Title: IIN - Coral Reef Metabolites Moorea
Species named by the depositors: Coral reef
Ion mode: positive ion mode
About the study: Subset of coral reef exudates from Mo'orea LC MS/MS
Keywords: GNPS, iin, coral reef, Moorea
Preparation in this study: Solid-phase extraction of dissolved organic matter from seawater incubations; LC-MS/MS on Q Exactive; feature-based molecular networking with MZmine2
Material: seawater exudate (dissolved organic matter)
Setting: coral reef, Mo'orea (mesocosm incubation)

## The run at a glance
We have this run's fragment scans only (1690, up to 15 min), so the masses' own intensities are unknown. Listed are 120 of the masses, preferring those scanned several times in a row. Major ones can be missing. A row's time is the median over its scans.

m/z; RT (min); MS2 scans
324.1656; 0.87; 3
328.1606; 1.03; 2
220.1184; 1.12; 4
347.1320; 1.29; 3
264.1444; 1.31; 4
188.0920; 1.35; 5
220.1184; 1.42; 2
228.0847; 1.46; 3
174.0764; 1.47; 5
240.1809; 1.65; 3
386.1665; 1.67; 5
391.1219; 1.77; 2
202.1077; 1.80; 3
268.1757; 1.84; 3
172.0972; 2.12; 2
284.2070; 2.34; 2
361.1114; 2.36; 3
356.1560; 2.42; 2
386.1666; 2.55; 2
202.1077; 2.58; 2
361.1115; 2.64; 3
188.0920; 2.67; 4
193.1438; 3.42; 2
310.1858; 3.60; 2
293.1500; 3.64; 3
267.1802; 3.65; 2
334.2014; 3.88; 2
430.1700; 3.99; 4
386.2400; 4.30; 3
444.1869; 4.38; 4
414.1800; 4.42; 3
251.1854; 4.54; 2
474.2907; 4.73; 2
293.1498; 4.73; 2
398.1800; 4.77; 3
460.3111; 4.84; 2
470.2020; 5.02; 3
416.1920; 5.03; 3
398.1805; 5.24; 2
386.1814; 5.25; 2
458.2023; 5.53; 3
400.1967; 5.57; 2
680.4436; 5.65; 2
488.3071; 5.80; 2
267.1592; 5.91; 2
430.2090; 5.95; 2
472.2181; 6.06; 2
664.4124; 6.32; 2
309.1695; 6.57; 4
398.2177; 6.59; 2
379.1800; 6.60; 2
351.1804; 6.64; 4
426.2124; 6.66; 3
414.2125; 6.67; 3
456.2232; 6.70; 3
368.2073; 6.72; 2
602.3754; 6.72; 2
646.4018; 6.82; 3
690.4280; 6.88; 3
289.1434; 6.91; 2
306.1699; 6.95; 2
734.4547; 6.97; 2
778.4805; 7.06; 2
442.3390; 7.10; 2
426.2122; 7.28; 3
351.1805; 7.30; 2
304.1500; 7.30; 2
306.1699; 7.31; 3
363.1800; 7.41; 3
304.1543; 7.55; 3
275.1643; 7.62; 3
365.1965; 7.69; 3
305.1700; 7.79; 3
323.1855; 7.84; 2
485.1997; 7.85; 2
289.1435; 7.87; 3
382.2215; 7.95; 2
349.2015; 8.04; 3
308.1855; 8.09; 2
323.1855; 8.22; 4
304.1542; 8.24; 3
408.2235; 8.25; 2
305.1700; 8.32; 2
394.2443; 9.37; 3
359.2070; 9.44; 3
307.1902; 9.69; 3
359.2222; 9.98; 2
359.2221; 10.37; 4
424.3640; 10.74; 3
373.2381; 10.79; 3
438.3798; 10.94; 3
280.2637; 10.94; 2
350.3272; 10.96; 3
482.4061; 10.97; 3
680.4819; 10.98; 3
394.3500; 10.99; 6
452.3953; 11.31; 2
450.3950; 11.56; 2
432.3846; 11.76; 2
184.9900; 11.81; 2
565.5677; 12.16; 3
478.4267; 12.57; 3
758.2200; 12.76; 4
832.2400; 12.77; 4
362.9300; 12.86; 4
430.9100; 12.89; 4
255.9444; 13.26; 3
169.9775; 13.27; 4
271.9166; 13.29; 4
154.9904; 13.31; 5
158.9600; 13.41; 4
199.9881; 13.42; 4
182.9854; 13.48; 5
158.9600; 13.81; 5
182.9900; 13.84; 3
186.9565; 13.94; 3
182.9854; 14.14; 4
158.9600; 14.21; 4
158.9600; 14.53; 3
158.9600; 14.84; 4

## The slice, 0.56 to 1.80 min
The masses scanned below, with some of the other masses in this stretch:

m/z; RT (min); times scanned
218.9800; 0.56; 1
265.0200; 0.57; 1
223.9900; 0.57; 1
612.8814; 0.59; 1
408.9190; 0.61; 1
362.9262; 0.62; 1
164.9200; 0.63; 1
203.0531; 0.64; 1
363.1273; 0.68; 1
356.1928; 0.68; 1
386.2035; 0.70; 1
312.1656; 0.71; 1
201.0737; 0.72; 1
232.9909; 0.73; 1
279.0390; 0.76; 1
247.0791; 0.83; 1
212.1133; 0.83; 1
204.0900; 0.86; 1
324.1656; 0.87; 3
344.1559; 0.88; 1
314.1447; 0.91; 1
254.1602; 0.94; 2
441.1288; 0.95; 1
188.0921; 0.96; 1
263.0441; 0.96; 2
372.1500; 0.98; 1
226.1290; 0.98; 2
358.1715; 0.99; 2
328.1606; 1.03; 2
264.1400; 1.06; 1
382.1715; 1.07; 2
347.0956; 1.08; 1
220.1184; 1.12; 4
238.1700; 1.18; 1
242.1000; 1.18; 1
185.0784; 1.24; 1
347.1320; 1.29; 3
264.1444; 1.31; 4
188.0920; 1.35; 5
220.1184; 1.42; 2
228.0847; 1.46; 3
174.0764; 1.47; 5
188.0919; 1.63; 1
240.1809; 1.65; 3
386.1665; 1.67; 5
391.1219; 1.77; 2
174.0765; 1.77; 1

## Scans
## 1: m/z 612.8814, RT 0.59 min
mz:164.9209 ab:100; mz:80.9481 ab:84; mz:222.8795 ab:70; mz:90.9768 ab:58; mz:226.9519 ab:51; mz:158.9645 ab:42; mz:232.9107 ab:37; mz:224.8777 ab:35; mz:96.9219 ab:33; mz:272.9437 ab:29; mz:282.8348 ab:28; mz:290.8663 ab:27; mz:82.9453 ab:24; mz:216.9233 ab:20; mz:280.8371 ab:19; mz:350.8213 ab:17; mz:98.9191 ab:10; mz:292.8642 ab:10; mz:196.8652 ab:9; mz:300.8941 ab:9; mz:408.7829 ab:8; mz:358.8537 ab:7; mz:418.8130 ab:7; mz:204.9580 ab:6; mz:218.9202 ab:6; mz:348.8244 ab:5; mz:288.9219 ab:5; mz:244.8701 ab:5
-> Likely inorganic or metal-containing ion. (p = 0.80)

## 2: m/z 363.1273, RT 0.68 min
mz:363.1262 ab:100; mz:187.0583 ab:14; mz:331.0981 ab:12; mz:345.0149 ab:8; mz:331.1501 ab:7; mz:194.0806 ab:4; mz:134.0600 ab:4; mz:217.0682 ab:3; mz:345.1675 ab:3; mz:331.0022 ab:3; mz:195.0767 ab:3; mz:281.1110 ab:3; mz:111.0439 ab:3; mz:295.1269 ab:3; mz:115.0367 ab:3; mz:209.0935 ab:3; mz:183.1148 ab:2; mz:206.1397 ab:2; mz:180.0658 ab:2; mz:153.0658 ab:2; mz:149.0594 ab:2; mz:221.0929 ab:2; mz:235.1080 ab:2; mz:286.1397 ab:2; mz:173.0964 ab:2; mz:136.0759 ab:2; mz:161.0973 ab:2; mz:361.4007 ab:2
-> Precursor loses C6H10O4 to 217.0682. Low-mass fragments fit 153.0658 C7H9N2O2+, 136.0759 C8H10NO+, 111.0439 C6H7O2+.

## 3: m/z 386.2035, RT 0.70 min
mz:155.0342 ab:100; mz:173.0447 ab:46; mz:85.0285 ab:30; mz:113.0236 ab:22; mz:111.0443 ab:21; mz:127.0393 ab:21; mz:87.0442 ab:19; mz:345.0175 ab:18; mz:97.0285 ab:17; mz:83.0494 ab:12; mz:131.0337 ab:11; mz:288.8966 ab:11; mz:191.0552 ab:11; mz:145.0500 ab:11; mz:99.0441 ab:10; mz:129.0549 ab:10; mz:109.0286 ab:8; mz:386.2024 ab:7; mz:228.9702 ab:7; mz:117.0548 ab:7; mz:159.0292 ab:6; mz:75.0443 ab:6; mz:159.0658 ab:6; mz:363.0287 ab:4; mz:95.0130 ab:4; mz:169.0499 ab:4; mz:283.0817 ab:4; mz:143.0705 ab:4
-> Low-mass fragments fit 173.0447 C7H9O5+, 159.0292 C6H7O5+, 155.0342 C7H7O4+, 145.0500 C6H9O4+, 129.0549 C6H9O3+, 127.0393 C6H7O3+, 117.0548 C5H9O3+, 113.0236 C5H5O3+, 111.0443 C6H7O2+, 109.0286 C6H5O2+, 99.0441 C5H7O2+, 97.0285 C5H5O2+, 87.0442 C4H7O2+, 85.0285 C4H5O2+, 83.0494 C5H7O+, 75.0443 C3H7O2+.

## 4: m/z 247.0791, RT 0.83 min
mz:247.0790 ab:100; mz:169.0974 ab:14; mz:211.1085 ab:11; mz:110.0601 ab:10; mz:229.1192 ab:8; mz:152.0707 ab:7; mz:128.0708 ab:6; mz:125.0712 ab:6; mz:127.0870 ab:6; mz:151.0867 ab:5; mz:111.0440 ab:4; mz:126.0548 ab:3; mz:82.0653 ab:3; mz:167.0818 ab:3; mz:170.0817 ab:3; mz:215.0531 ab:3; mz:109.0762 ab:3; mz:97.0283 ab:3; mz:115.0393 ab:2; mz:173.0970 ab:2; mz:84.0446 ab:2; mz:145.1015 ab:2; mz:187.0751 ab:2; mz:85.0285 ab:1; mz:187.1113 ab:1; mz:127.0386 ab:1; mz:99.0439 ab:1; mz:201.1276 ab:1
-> Tentative composition C8H16NaO7+.

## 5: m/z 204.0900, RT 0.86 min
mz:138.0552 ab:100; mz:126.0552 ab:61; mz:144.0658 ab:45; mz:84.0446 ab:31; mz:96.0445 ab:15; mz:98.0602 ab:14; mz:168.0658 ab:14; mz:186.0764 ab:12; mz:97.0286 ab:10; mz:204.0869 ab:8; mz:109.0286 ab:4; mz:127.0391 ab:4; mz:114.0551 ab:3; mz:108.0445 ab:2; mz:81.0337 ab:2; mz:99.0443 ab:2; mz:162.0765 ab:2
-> Low-mass fragments fit 138.0552 C7H8NO2+, 98.0602 C5H8NO+, 96.0445 C5H6NO+, 84.0446 C4H6NO+. Possible markers: 84.0446 (glutamate or glutamine fragment).

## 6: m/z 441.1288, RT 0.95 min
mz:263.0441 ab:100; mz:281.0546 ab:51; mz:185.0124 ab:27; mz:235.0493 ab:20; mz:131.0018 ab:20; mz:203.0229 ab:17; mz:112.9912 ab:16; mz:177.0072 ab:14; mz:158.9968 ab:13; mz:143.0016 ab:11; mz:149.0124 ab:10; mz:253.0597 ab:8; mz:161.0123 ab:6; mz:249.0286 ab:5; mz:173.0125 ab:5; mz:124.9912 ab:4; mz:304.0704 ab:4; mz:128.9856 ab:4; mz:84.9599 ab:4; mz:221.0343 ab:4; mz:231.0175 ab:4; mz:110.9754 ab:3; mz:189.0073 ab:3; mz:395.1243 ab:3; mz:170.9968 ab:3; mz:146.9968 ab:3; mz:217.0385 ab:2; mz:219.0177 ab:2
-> Likely metal adduct ion. (p = 0.80)

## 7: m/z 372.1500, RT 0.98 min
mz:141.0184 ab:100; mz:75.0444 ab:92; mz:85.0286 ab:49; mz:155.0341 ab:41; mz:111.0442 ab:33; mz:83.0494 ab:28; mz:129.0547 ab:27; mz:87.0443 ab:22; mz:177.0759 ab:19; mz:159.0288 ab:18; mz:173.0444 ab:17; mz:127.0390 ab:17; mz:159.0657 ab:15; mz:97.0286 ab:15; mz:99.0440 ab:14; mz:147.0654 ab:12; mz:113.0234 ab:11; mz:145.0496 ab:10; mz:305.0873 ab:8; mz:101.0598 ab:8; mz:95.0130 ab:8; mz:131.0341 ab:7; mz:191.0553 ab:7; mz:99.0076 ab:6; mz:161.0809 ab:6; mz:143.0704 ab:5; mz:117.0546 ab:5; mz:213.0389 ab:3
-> Tentatively COC1OC(C(=O)O)C(OC2OC(C)C(O)C(O)C2O)C(O)C1O or a related isomer (C13H22O11, [M+NH4]+). (p = 0.51).
Annotated peaks: m/z 75.0444 C3H7O2+ | m/z 83.0494 C5H7O+ | m/z 85.0286 C4H5O2+ | m/z 87.0443 C4H7O2+ | m/z 95.0130 C5H3O2+ | m/z 97.0286 C5H5O2+ | m/z 99.0076 C4H3O3+ | m/z 99.0440 C5H7O2+ | m/z 101.0598 C5H9O2+ | m/z 111.0442 C6H7O2+ | m/z 113.0234 C5H5O3+ | m/z 117.0546 C5H9O3+ | m/z 127.0390 C6H7O3+ | m/z 129.0547 C6H9O3+ | m/z 131.0341 C5H7O4+ | m/z 141.0184 C6H5O4+ | m/z 143.0704 C7H11O3+ | m/z 145.0496 C6H9O4+ | m/z 147.0654 C6H11O4+ | m/z 155.0341 C7H7O4+ | m/z 159.0288 C6H7O5+ | m/z 159.0657 C7H11O4+ | m/z 161.0809 C7H13O4+ | m/z 173.0444 C7H9O5+ | m/z 177.0759 C7H13O5+ | m/z 191.0553 C7H11O6+ | m/z 305.0873 C12H17O9+

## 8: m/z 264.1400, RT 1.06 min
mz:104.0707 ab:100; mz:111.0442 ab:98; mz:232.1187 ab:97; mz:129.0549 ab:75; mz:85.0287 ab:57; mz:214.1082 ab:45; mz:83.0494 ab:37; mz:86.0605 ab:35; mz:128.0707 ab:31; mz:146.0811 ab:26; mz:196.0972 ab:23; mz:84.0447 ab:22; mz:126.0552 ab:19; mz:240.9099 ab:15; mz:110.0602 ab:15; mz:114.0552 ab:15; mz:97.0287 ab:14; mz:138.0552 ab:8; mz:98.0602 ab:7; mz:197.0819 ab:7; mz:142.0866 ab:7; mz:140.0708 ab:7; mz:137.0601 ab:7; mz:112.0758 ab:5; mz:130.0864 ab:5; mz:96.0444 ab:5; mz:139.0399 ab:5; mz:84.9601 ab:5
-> Low-mass fragments fit 112.0758 C6H10NO+, 110.0602 C6H8NO+, 98.0602 C5H8NO+, 96.0444 C5H6NO+, 86.0605 C4H8NO+, 84.0447 C4H6NO+, 83.0494 C5H7O+. Possible markers: 84.0447 (glutamate or glutamine fragment).

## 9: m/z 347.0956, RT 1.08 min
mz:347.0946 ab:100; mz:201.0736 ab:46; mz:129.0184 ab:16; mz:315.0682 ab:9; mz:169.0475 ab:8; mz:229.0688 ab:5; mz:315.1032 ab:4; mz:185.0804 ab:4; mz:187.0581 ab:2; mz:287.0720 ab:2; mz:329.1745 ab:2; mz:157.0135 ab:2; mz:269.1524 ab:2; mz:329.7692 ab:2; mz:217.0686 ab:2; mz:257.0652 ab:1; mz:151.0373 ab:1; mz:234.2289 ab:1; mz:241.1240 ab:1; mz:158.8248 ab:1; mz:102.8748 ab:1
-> Tentative composition C12H20NaO10+. (p = 0.56).
Annotated peaks: m/z 129.0184 C5H5O4+ | m/z 157.0135 C6H5O5+ | m/z 169.0475 C6H10NaO4+ | m/z 185.0804 C9H13O4+ | m/z 187.0581 C6H12NaO5+ | m/z 201.0736 C7H14NaO5+ | m/z 229.0688 C8H14NaO6+ | m/z 315.0682 C11H16NaO9+ | m/z 347.0946 C12H20NaO10+ precursor

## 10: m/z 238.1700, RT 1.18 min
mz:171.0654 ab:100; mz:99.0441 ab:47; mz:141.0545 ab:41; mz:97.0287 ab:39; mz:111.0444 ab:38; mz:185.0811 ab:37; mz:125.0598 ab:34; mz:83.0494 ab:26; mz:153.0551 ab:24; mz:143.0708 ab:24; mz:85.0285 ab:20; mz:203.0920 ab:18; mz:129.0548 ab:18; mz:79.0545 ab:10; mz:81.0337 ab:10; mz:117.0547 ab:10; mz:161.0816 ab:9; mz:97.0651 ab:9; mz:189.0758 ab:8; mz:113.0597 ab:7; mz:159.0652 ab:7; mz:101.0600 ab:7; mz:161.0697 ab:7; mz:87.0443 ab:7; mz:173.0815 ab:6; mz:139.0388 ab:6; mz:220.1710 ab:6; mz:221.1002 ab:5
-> No annotation.

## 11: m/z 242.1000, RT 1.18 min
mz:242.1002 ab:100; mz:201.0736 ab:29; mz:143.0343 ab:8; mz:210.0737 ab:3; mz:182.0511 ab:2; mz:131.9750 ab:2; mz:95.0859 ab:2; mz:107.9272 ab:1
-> Tentative composition C9H17NNaO5+. (p = 0.70).
Annotated peaks: m/z 95.0859 C7H11+ | m/z 143.0343 C6H7O4+ | m/z 201.0736 C7H14NaO5+ | m/z 210.0737 C8H13NNaO4+ | m/z 242.1002 C9H17NNaO5+ precursor

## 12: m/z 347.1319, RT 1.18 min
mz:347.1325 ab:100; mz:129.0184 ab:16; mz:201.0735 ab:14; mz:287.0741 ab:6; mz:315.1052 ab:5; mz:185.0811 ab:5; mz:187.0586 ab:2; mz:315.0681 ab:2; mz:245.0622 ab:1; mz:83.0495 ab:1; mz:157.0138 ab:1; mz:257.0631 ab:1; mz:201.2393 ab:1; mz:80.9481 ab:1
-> Ion C13H24NaO9+, likely [M+Na]+ of C13H24O9; structure open. (p = 0.72).
Annotated peaks: m/z 83.0495 C5H7O+ | m/z 129.0184 C5H5O4+ | m/z 157.0138 C6H5O5+ | m/z 185.0811 C9H13O4+ | m/z 187.0586 C6H12NaO5+ | m/z 201.0735 C7H14NaO5+ | m/z 257.0631 C9H14NaO7+ | m/z 287.0741 C10H16NaO8+ | m/z 315.1052 C12H20NaO8+ | m/z 347.1325 C13H24NaO9+ precursor

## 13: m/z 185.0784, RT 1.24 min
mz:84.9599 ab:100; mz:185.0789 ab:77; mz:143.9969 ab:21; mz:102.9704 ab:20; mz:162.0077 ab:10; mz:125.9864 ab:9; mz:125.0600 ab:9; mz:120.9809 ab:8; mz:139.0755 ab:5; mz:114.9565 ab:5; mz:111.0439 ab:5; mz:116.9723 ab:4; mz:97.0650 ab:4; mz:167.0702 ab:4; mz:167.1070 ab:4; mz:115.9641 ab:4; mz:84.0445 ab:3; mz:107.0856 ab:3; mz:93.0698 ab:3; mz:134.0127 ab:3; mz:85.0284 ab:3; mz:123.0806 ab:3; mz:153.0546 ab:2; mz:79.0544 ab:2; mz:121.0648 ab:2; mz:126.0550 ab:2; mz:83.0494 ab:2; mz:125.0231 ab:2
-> Likely inorganic or metal-containing ion. A better scan would help confirm this. (p = 0.78)

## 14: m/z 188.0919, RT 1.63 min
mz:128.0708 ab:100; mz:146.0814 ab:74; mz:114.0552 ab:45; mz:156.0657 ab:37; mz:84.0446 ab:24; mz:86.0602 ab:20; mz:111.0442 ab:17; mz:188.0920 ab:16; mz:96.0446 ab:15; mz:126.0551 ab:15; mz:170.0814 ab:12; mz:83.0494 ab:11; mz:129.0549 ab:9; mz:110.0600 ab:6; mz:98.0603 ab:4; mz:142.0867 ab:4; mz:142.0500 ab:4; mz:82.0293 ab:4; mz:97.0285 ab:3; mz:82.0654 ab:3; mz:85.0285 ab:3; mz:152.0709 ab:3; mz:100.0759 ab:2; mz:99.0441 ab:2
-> The ion is C8H14NO4+. (p = 1.00).
Annotated peaks: m/z 83.0494 C5H7O+ | m/z 84.0446 C4H6NO+ | m/z 86.0602 C4H8NO+ | m/z 96.0446 C5H6NO+ | m/z 98.0603 C5H8NO+ | m/z 110.0600 C6H8NO+ | m/z 111.0442 C6H7O2+ | m/z 114.0552 C5H8NO2+ | m/z 126.0551 C6H8NO2+ | m/z 128.0708 C6H10NO2+ | m/z 129.0549 C6H9O3+ | m/z 146.0814 C6H12NO3+ | m/z 156.0657 C7H10NO3+ | m/z 170.0814 C8H12NO3+ | m/z 188.0920 C8H14NO4+ precursor

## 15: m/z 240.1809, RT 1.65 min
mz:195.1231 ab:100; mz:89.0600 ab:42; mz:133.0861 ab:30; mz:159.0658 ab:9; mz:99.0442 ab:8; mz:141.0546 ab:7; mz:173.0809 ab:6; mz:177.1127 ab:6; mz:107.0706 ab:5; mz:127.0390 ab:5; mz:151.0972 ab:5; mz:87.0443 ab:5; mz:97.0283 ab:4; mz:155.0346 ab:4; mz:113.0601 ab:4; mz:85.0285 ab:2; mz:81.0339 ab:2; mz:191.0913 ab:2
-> Ion C10H26NO5+, likely [M+NH4]+ of C10H22O5; structure open. (p = 0.91).
Annotated peaks: m/z 87.0443 C4H7O2+ | m/z 89.0600 C4H9O2+ | m/z 97.0283 C5H5O2+ | m/z 99.0442 C5H7O2+ | m/z 107.0706 C4H11O3+ | m/z 151.0972 C6H15O4+ | m/z 177.1127 C8H17O4+ | m/z 195.1231 C8H19O5+

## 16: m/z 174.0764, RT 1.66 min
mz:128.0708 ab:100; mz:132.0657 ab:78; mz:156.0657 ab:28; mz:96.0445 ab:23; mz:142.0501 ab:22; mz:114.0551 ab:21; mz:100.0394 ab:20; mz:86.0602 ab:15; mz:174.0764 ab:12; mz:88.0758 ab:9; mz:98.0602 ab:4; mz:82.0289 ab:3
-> Ion C7H12NO4+, likely [M+H]+ of C7H11NO4; structure open. (p = 1.00).
Annotated peaks: m/z 86.0602 C4H8NO+ | m/z 88.0758 C4H10NO+ | m/z 96.0445 C5H6NO+ | m/z 98.0602 C5H8NO+ | m/z 100.0394 C4H6NO2+ | m/z 114.0551 C5H8NO2+ | m/z 128.0708 C6H10NO2+ | m/z 132.0657 C5H10NO3+ | m/z 142.0501 C6H8NO3+ | m/z 156.0657 C7H10NO3+ | m/z 174.0764 C7H12NO4+ precursor

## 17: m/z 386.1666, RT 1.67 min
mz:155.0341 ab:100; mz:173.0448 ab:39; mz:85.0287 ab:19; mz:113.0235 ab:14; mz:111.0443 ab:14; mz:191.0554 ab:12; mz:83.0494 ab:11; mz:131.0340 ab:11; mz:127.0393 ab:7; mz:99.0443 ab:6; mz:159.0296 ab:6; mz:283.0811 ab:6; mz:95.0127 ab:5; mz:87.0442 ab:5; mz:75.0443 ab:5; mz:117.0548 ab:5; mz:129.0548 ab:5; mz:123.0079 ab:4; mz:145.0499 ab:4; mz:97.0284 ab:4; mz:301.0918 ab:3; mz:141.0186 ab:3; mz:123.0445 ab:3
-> Ion C14H28NO11+, likely [M+NH4]+ of C14H24O11; structure open. (p = 0.98). Class: Organooxygen compounds.
Annotated peaks: m/z 75.0443 C3H7O2+ | m/z 83.0494 C5H7O+ | m/z 85.0287 C4H5O2+ | m/z 87.0442 C4H7O2+ | m/z 95.0127 C5H3O2+ | m/z 99.0443 C5H7O2+ | m/z 111.0443 C6H7O2+ | m/z 113.0235 C5H5O3+ | m/z 117.0548 C5H9O3+ | m/z 127.0393 C6H7O3+ | m/z 129.0548 C6H9O3+ | m/z 131.0340 C5H7O4+ | m/z 155.0341 C7H7O4+ | m/z 159.0296 C6H7O5+ | m/z 173.0448 C7H9O5+ | m/z 191.0554 C7H11O6+ | m/z 283.0811 C13H15O7+

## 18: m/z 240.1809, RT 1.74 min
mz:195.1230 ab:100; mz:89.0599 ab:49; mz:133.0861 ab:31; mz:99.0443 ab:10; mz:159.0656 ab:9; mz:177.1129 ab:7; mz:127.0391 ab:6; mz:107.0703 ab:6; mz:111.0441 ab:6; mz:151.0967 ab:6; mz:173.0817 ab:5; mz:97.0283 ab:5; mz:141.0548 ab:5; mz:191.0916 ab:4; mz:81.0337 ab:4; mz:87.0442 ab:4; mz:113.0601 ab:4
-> Ion C10H26NO5+, likely [M+NH4]+ of C10H22O5; structure open. (p = 0.91).
Ranked candidates for C10H22O5 [M+NH4]+: 3,6,9,12-Tetraoxatetradecan-1-ol, CCOCCOCCOCCOCCO, p=43% | none of these, p=57%
Annotated peaks: m/z 81.0337 C5H5O+ | m/z 87.0442 C4H7O2+ | m/z 89.0599 C4H9O2+ | m/z 97.0283 C5H5O2+ | m/z 99.0443 C5H7O2+ | m/z 107.0703 C4H11O3+ | m/z 111.0441 C6H7O2+ | m/z 151.0967 C6H15O4+ | m/z 177.1129 C8H17O4+ | m/z 195.1230 C8H19O5+

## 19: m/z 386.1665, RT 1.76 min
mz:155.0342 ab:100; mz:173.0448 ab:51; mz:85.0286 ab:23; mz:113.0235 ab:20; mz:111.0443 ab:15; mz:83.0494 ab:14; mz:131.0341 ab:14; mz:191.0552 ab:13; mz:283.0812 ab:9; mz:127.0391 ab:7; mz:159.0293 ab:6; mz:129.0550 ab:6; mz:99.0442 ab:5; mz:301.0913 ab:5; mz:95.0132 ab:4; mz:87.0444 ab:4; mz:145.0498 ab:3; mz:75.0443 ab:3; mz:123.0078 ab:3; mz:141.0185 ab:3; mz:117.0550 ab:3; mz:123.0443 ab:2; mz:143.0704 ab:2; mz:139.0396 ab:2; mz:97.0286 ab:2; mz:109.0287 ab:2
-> Ion C14H28NO11+, likely [M+NH4]+ of C14H24O11; structure open. (p = 0.98). Class: Organooxygen compounds.
Annotated peaks: m/z 83.0494 C5H7O+ | m/z 85.0286 C4H5O2+ | m/z 95.0132 C5H3O2+ | m/z 99.0442 C5H7O2+ | m/z 111.0443 C6H7O2+ | m/z 113.0235 C5H5O3+ | m/z 127.0391 C6H7O3+ | m/z 129.0550 C6H9O3+ | m/z 131.0341 C5H7O4+ | m/z 155.0342 C7H7O4+ | m/z 159.0293 C6H7O5+ | m/z 173.0448 C7H9O5+ | m/z 191.0552 C7H11O6+ | m/z 283.0812 C13H15O7+ | m/z 301.0913 C13H17O8+

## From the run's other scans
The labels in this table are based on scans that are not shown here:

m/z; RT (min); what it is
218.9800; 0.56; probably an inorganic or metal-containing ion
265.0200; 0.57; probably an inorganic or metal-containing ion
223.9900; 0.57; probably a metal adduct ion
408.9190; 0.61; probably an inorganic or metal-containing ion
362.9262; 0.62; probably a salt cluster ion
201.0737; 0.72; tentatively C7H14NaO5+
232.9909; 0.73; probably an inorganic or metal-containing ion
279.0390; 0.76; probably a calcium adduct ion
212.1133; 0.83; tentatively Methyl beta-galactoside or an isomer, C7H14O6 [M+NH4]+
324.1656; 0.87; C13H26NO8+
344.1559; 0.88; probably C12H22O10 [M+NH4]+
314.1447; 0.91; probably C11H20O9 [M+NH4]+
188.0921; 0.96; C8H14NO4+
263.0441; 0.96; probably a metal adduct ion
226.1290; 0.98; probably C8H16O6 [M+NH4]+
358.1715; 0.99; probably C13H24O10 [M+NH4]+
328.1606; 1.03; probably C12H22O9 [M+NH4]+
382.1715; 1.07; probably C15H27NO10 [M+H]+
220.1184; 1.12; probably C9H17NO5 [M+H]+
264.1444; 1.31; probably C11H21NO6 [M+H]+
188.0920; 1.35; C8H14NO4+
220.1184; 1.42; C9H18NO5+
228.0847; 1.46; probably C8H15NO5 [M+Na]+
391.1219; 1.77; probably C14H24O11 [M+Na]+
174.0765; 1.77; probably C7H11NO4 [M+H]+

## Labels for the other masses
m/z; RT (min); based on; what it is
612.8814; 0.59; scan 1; probably an inorganic or metal-containing ion
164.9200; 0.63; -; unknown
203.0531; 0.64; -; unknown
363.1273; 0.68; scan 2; unknown
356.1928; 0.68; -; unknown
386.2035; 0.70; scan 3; unknown
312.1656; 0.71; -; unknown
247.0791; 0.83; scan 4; tentatively C8H16NaO7+
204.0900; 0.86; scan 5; unknown
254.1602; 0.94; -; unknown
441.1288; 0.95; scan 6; probably a metal adduct ion
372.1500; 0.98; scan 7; tentatively COC1OC(C(=O)O)C(OC2OC(C)C(O)C(O)C2O)C(O)C1O or an isomer, C13H22O11 [M+NH4]+
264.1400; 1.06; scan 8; unknown
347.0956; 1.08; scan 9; tentatively C12H20NaO10+
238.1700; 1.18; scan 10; unknown
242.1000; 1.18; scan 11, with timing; probably [M+Na]+ of the molecule that gives 220.1184 (C9H17NO5)
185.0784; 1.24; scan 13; probably an inorganic or metal-containing ion
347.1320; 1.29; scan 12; probably C13H24O9 [M+Na]+
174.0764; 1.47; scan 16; probably C7H11NO4 [M+H]+
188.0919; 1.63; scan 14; C8H14NO4+
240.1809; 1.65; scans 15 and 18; probably C10H22O5 [M+NH4]+
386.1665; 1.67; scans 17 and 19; probably C14H24O11 [M+NH4]+

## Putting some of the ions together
- At 1.12 min, 2 masses probably come from one molecule, C9H17NO5: 220.1184 [M+H]+ and 242.1000 [M+Na]+.